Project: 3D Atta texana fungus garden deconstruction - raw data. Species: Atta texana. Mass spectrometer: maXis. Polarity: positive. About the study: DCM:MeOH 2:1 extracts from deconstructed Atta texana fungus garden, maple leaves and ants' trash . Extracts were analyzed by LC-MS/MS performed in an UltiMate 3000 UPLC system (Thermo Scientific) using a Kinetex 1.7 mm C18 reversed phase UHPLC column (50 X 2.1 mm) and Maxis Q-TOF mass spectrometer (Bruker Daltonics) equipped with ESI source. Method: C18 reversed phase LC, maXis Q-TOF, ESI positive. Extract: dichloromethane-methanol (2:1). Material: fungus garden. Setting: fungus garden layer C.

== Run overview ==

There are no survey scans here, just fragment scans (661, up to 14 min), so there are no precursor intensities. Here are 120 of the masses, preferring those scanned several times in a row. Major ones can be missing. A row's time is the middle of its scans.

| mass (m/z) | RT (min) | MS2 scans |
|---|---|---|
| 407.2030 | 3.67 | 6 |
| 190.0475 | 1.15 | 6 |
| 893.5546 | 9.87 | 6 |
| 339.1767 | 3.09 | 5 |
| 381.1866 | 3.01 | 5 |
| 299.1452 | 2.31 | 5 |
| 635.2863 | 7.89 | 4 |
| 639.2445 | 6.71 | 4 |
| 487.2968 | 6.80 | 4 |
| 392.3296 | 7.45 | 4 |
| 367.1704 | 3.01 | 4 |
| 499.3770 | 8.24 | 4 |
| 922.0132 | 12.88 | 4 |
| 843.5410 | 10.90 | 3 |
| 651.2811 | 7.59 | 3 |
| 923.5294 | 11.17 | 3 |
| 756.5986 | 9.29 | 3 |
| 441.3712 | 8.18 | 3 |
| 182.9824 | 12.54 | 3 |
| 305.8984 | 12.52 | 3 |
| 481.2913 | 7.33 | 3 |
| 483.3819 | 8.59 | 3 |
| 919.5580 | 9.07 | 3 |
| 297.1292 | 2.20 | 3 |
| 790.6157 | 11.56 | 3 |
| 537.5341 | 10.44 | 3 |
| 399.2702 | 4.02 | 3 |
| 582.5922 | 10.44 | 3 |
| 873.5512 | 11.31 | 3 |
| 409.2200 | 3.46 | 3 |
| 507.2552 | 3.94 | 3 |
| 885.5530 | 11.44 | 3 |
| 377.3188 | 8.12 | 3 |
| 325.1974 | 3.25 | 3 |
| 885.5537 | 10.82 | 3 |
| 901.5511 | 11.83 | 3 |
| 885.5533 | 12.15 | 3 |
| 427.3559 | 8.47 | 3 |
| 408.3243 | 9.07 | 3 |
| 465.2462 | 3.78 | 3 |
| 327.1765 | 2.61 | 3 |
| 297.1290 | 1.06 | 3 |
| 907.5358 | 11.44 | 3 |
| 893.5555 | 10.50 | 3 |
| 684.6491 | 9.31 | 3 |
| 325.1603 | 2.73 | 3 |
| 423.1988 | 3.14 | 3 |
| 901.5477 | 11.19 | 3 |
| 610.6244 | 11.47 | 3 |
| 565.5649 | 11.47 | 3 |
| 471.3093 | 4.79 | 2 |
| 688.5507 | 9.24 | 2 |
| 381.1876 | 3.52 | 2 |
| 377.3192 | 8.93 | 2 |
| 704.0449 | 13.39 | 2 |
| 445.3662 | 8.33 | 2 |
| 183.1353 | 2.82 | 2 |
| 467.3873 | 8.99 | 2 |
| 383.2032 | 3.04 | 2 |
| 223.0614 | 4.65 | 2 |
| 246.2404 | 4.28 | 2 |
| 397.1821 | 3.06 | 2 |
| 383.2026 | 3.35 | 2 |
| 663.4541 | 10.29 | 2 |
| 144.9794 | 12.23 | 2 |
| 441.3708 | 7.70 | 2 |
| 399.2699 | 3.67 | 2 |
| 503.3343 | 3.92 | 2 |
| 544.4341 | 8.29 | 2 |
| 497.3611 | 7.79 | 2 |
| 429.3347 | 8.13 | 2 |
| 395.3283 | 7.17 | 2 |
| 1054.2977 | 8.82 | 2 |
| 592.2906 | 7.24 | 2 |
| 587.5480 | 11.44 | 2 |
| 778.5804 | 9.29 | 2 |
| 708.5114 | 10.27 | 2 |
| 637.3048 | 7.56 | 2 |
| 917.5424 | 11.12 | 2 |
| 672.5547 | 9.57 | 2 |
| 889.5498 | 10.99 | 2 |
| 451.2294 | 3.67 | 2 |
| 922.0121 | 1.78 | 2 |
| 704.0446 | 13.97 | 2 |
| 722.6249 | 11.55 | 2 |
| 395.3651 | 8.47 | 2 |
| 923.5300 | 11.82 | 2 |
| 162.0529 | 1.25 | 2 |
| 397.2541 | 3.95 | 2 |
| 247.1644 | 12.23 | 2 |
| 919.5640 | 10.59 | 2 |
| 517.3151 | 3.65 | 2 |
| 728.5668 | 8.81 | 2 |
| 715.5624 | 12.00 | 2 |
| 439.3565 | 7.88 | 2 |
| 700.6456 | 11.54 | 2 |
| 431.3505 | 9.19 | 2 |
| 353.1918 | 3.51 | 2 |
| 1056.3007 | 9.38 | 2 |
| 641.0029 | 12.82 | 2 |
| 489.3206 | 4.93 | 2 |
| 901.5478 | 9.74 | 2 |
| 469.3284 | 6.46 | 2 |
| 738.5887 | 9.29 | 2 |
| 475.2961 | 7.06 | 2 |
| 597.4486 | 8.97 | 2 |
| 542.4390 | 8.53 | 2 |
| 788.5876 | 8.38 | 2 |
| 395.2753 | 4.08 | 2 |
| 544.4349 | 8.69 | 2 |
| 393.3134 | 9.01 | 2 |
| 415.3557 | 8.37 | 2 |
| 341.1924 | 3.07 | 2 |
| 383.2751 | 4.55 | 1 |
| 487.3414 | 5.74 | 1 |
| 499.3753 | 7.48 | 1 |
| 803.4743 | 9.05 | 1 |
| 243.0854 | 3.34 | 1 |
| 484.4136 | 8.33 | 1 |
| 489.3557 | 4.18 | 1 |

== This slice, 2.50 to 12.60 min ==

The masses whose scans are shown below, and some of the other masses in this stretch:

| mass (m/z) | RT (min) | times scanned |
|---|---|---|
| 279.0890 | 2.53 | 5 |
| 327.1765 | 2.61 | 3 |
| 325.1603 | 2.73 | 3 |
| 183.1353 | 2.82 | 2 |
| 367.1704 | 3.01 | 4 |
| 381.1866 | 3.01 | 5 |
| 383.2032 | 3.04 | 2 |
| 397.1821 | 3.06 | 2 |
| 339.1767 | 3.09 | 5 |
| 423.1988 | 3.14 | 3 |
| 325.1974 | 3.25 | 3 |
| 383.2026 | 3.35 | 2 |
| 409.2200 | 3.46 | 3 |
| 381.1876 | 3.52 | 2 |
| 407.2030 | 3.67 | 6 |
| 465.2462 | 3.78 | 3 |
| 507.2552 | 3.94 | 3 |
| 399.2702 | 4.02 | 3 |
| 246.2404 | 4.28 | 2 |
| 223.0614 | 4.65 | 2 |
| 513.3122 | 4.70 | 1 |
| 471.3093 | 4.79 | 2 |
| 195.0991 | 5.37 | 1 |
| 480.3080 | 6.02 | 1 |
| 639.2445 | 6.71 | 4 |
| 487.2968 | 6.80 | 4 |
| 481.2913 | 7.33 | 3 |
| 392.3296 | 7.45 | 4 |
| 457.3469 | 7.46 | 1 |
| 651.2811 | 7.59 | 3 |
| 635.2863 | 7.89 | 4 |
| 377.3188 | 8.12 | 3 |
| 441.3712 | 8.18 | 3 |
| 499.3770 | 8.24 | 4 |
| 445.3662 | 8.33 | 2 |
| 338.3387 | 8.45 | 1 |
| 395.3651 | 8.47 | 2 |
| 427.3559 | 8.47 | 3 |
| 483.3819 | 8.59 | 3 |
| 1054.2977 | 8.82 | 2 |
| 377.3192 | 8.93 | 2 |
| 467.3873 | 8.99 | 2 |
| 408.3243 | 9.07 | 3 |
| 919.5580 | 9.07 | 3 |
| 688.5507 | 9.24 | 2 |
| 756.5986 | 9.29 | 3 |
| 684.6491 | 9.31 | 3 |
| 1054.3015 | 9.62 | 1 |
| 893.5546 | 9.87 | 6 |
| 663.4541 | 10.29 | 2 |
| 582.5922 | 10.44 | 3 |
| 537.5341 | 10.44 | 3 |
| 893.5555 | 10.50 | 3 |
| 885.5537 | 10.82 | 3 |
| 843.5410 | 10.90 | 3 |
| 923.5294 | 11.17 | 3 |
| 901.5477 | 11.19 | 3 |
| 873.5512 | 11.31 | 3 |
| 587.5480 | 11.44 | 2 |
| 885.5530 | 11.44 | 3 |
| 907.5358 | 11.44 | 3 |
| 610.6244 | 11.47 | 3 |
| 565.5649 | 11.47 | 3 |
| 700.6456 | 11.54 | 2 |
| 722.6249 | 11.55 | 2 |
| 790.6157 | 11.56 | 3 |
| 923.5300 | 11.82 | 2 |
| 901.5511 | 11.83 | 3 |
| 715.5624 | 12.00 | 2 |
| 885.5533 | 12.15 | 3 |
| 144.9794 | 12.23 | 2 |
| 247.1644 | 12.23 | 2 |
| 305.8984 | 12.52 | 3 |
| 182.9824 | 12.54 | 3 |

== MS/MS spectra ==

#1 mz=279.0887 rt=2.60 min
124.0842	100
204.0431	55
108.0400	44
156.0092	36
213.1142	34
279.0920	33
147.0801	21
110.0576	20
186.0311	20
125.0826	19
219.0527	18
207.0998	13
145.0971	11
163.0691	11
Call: Not annotated.

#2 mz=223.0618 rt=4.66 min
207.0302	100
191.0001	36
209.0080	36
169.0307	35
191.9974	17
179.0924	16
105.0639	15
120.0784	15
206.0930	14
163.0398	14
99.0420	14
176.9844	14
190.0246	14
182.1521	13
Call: Neutral losses: 3 H2O to 169.0307, C2H4O2 to 163.0398.

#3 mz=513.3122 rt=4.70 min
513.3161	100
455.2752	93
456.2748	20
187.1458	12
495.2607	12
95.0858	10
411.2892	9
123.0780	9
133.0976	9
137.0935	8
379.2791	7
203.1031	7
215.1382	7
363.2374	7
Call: Small ions: 95.0858 C7H11+.

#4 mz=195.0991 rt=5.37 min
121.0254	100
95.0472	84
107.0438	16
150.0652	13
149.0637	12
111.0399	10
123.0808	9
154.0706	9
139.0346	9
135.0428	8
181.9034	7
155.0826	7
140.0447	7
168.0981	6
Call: Ion formula probably C9H16NaO3+. (p = 0.60).
Fragment ions:
  123.0808 C8H11O+
  121.0254 C5H6NaO2+ (loss of C4H10O)
  95.0472 C4H8NaO+ (loss of C5H8O2)

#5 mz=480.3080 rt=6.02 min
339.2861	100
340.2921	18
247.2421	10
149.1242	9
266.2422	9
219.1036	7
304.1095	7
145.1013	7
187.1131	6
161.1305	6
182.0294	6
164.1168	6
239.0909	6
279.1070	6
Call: Ion formula probably C23H47NO7P+.

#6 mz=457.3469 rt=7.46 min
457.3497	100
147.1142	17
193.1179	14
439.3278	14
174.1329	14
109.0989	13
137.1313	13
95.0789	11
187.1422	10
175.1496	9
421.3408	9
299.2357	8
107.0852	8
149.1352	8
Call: Small ions: 107.0852 C8H11+.

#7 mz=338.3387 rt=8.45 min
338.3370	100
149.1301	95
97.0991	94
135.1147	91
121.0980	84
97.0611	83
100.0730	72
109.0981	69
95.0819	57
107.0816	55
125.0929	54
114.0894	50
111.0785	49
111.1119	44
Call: Small ions: 107.0816 C3H11N2O2+.

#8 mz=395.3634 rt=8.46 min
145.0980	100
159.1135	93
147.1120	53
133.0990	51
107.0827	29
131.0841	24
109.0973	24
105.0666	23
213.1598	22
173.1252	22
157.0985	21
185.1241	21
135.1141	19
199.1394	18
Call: Small ions: 147.1120 C6H15N2O2+.

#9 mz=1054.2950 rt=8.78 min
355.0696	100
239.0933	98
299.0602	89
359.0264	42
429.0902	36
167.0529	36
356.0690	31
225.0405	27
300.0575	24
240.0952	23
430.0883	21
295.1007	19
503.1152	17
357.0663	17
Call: Reads as siloxane background ion. (p = 0.95)

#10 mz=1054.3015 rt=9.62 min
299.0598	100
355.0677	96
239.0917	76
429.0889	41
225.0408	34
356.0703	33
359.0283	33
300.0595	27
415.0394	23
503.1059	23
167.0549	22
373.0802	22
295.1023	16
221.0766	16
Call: Reads as siloxane background ion. (p = 0.95)

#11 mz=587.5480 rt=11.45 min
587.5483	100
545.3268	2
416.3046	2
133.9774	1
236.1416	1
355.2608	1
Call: Ion formula C36H72N2NaO2+; adduct and structure open. Another ion of the same compound would help confirm this.

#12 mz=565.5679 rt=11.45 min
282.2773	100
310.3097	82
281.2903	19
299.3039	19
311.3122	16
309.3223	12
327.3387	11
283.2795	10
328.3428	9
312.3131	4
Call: Ion formula C36H73N2O2+; adduct and structure open. This scan alone may not settle the call.

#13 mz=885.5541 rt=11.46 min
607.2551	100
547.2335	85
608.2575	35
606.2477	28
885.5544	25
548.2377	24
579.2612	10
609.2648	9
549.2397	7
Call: Ion C55H73N4O6+, likely [M+H]+ of C55H72N4O6; structure open. (p = 0.90). Class: Tetrapyrroles and derivatives.
Fragment ions:
  885.5544 C55H73N4O6+ precursor
  607.2551 C35H35N4O6+
  606.2477 C35H34N4O6+•
  579.2612 C34H35N4O5+
  547.2335 C33H31N4O4+

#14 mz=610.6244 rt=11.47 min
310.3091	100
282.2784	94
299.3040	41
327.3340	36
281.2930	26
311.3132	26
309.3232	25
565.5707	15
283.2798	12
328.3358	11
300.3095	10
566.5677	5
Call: Tentative formulas, best first: C38H80N3O2+, score 0.14.

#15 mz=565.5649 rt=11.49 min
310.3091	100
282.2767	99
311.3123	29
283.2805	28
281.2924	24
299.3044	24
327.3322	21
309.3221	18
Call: Ion formula C36H73N2O2+; adduct and structure open. This scan alone may not settle the call.

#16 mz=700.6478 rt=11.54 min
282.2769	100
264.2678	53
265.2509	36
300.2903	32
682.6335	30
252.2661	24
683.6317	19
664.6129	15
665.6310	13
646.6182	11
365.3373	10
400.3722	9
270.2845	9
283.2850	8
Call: Ion formula C42H86NO6+; adduct and structure open. This scan alone may not settle the call.

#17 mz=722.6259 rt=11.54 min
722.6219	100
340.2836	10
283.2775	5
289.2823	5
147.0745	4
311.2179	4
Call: Ion formula C42H85NNaO6+; adduct and structure open. Another ion of the same compound would help confirm this.

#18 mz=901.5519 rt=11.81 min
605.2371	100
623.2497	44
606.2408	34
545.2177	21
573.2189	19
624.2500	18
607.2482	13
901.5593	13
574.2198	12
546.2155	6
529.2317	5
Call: [M+H]+ of C55H72N4O7; a weak lead is C=Cc1c(C)c2cc3nc(c4c5[nH]c(cc6nc(cc1[nH]2)C(C=O)=C6CC)c(C)c5C(=O)C4(O)C(=O)OC)C(CCC(=O)OCC=C(C)CCCC(C)CCCC(C)CCCC(C)C)C3C or something close to it. (p = 0.52). Class: Tetrapyrroles and derivatives.
Fragment ions:
  623.2497 C35H35N4O7+
  605.2371 C35H33N4O6+
  574.2198 C36H32NO6+
  545.2177 C33H29N4O4+
  529.2317 C31H33N2O6+

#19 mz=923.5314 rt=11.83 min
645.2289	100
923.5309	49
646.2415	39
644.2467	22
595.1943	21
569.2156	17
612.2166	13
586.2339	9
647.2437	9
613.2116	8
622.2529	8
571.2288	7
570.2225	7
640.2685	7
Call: Elutes with scan 18, and the two masses fit one molecule, C55H72N4O7, as [M+H]+ there and [M+Na]+ here. That would make the ion C55H72N4NaO7+.
Fragment ions:
  923.5309 C55H72N4NaO7+ precursor
  645.2289 C35H34N4NaO7+
  644.2467 C37H37N2NaO7+•
  595.1943 C34H28N4NaO5+
  586.2339 C36H32N3O5+

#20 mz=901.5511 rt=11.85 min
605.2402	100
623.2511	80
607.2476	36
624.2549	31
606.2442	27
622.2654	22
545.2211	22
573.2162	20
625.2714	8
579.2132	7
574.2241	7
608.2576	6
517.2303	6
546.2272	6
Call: Ion C55H73N4O7+, likely [M+H]+ of C55H72N4O7; structure open. This scan alone may not settle the call. (p = 0.75).
Fragment ions:
  623.2511 C35H35N4O7+
  622.2654 C37H38N2O7+•
  605.2402 C35H33N4O6+
  579.2132 C34H31N2O7+
  574.2241 C36H32NO6+
  573.2162 C36H31NO6+•
  545.2211 C35H31NO5+•
  517.2303 C30H33N2O6+
Chance of each structure for C55H72N4O7 [M+H]+:
  C=Cc1c(C)c2cc3nc(c4c5[nH]c(cc6nc(cc1[nH]2)C(C=O)=C6CC)c(C)c5C(=O)C4(O)C(=O)OC)C(CCC(=O)OCC=C(C)CCCC(C)CCCC(C)CCCC(C)C)C3C 0.37
  something else 0.63

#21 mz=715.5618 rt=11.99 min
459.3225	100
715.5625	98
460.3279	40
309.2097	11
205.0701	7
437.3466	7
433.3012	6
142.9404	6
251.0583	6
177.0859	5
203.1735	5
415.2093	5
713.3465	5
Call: Ion formula probably C46H76NaO4+. Another ion of the same compound would help confirm this. (p = 0.79).
Fragment ions:
  715.5625 C46H76NaO4+ precursor
  459.3225 C30H44NaO2+

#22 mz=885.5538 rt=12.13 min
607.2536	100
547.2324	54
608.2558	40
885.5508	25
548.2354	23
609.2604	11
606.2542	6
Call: Ion C55H73N4O6+, likely [M+H]+ of C55H72N4O6; structure open. (p = 0.90). Class: Tetrapyrroles and derivatives.
Fragment ions:
  885.5508 C55H73N4O6+ precursor
  607.2536 C35H35N4O6+
  547.2324 C33H31N4O4+

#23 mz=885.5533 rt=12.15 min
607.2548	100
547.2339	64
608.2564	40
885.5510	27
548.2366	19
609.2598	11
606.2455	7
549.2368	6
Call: Ion C55H73N4O6+, likely [M+H]+ of C55H72N4O6; structure open. (p = 0.90). Class: Tetrapyrroles and derivatives.
Fragment ions:
  885.5510 C55H73N4O6+ precursor
  607.2548 C35H35N4O6+
  547.2339 C33H31N4O4+

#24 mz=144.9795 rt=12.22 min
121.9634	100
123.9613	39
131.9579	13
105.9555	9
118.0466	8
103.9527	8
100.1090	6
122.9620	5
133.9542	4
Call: Reads as inorganic or metal-containing ion. (p = 0.80)

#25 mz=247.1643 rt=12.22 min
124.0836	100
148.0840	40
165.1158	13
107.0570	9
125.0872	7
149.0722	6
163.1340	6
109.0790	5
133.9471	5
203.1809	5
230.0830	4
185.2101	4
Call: Ion formula probably C11H23N2O4+. This scan alone may not settle the call.

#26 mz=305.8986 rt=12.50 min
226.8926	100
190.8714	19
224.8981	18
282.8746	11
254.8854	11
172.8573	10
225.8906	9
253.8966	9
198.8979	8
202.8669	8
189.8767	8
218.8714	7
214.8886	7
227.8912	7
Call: Reads as inorganic or metal-containing ion. (p = 0.65)

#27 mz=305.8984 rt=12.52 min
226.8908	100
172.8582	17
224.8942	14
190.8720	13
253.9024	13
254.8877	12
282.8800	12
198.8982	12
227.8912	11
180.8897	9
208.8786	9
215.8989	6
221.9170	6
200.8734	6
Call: Reads as inorganic or metal-containing ion. (p = 0.80)

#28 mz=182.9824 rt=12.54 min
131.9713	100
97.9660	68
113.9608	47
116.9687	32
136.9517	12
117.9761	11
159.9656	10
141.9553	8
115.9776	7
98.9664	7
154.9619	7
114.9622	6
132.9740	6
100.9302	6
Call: Reads as inorganic or metal-containing ion. (p = 0.80)

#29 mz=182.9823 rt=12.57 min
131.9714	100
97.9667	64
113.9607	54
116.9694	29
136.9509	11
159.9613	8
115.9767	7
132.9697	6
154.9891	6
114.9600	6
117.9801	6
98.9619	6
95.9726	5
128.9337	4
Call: Reads as inorganic or metal-containing ion. (p = 0.80)

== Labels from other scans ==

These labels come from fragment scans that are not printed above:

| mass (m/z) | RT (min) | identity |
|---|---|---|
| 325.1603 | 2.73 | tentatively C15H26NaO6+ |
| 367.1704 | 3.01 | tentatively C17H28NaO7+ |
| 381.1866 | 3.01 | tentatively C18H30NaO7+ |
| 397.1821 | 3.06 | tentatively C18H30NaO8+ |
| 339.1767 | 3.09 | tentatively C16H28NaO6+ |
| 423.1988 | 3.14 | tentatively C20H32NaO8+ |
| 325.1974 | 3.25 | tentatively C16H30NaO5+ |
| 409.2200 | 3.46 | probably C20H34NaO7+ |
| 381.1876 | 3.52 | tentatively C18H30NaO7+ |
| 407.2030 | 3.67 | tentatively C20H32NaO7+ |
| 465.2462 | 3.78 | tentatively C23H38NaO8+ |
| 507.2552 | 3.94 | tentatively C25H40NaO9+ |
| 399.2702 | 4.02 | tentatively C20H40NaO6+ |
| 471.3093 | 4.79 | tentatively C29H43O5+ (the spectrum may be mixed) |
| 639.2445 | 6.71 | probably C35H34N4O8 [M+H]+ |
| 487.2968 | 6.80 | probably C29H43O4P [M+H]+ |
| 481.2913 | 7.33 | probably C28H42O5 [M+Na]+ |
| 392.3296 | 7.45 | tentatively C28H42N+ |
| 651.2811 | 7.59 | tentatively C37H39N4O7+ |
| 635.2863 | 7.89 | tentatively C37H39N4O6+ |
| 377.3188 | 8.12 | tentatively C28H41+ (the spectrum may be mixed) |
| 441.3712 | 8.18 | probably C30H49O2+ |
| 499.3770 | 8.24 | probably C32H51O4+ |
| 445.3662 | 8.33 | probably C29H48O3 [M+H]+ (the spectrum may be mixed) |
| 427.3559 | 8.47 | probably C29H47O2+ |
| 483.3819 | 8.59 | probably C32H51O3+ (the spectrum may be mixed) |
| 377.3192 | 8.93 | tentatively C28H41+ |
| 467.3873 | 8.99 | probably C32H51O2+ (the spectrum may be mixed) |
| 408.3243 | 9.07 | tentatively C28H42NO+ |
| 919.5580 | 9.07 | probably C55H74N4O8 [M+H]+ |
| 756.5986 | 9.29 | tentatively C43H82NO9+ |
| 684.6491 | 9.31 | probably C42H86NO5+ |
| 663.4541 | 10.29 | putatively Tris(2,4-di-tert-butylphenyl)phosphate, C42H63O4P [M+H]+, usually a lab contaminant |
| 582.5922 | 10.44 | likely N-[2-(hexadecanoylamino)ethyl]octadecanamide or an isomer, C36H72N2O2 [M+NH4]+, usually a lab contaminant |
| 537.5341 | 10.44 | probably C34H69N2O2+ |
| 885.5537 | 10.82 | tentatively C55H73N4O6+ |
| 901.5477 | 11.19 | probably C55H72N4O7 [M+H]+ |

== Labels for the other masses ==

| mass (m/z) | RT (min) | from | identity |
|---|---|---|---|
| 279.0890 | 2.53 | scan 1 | unknown |
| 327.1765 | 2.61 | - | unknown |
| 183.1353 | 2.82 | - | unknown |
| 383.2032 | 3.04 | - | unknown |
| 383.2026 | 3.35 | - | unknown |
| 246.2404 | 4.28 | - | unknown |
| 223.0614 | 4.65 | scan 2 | unknown |
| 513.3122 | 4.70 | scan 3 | unknown |
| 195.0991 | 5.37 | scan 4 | tentatively C9H16NaO3+ |
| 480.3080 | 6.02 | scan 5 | tentatively C23H47NO7P+ |
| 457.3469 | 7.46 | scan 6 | unknown |
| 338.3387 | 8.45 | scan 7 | unknown |
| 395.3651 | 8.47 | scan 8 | unknown |
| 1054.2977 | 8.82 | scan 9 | probably a siloxane background ion |
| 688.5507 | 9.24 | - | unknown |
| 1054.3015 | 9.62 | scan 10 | probably a siloxane background ion |
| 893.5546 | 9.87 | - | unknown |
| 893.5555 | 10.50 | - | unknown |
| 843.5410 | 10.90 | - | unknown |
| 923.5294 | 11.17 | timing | probably [M+Na]+ of the molecule that gives 901.5477 (C55H72N4O7) |
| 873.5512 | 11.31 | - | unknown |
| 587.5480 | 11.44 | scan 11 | probably C36H72N2NaO2+ |
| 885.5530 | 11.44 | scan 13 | probably C55H72N4O6 [M+H]+ |
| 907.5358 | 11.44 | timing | probably [M+Na]+ of the molecule that gives 885.5530 (C55H72N4O6) |
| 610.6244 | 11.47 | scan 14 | unknown |
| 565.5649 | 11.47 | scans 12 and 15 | probably C36H73N2O2+ |
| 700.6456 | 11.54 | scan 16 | probably C42H86NO6+ |
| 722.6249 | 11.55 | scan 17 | probably C42H85NNaO6+ |
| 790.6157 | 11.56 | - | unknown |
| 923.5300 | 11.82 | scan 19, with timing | probably [M+Na]+ of the molecule that gives 901.5511 (C55H72N4O7) |
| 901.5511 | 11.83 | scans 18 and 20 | tentatively C=Cc1c(C)c2cc3nc(c4c5[nH]c(cc6nc(cc1[nH]2)C(C=O)=C6CC)c(C)c5C(=O)C4(O)C(=O)OC)C(CCC(=O)OCC=C(C)CCCC(C)CCCC(C)CCCC(C)C)C3C or an isomer, C55H72N4O7 [M+H]+ |
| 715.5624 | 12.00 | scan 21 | tentatively C46H76NaO4+ |
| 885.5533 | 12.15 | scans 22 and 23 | probably C55H72N4O6 [M+H]+ |
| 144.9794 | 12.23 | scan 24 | probably an inorganic or metal-containing ion |
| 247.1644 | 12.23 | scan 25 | tentatively C11H23N2O4+ |
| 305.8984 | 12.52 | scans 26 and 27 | probably an inorganic or metal-containing ion |
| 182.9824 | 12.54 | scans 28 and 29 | probably an inorganic or metal-containing ion |

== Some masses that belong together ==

- At 11.19 min, 2 masses probably come from one molecule, C55H72N4O7: 901.5477 [M+H]+ and 923.5294 [M+Na]+.
- At 11.44 min, 2 masses probably come from one molecule, C55H72N4O6: 885.5530 [M+H]+ and 907.5358 [M+Na]+.
- At 11.83 min, 2 masses probably come from one molecule, tentatively C=Cc1c(C)c2cc3nc(c4c5[nH]c(cc6nc(cc1[nH]2)C(C=O)=C6CC)c(C)c5C(=O)C4(O)C(=O)OC)C(CCC(=O)OCC=C(C)CCCC(C)CCCC(C)CCCC(C)C)C3C or an isomer (C55H72N4O7): 901.5511 [M+H]+ and 923.5300 [M+Na]+.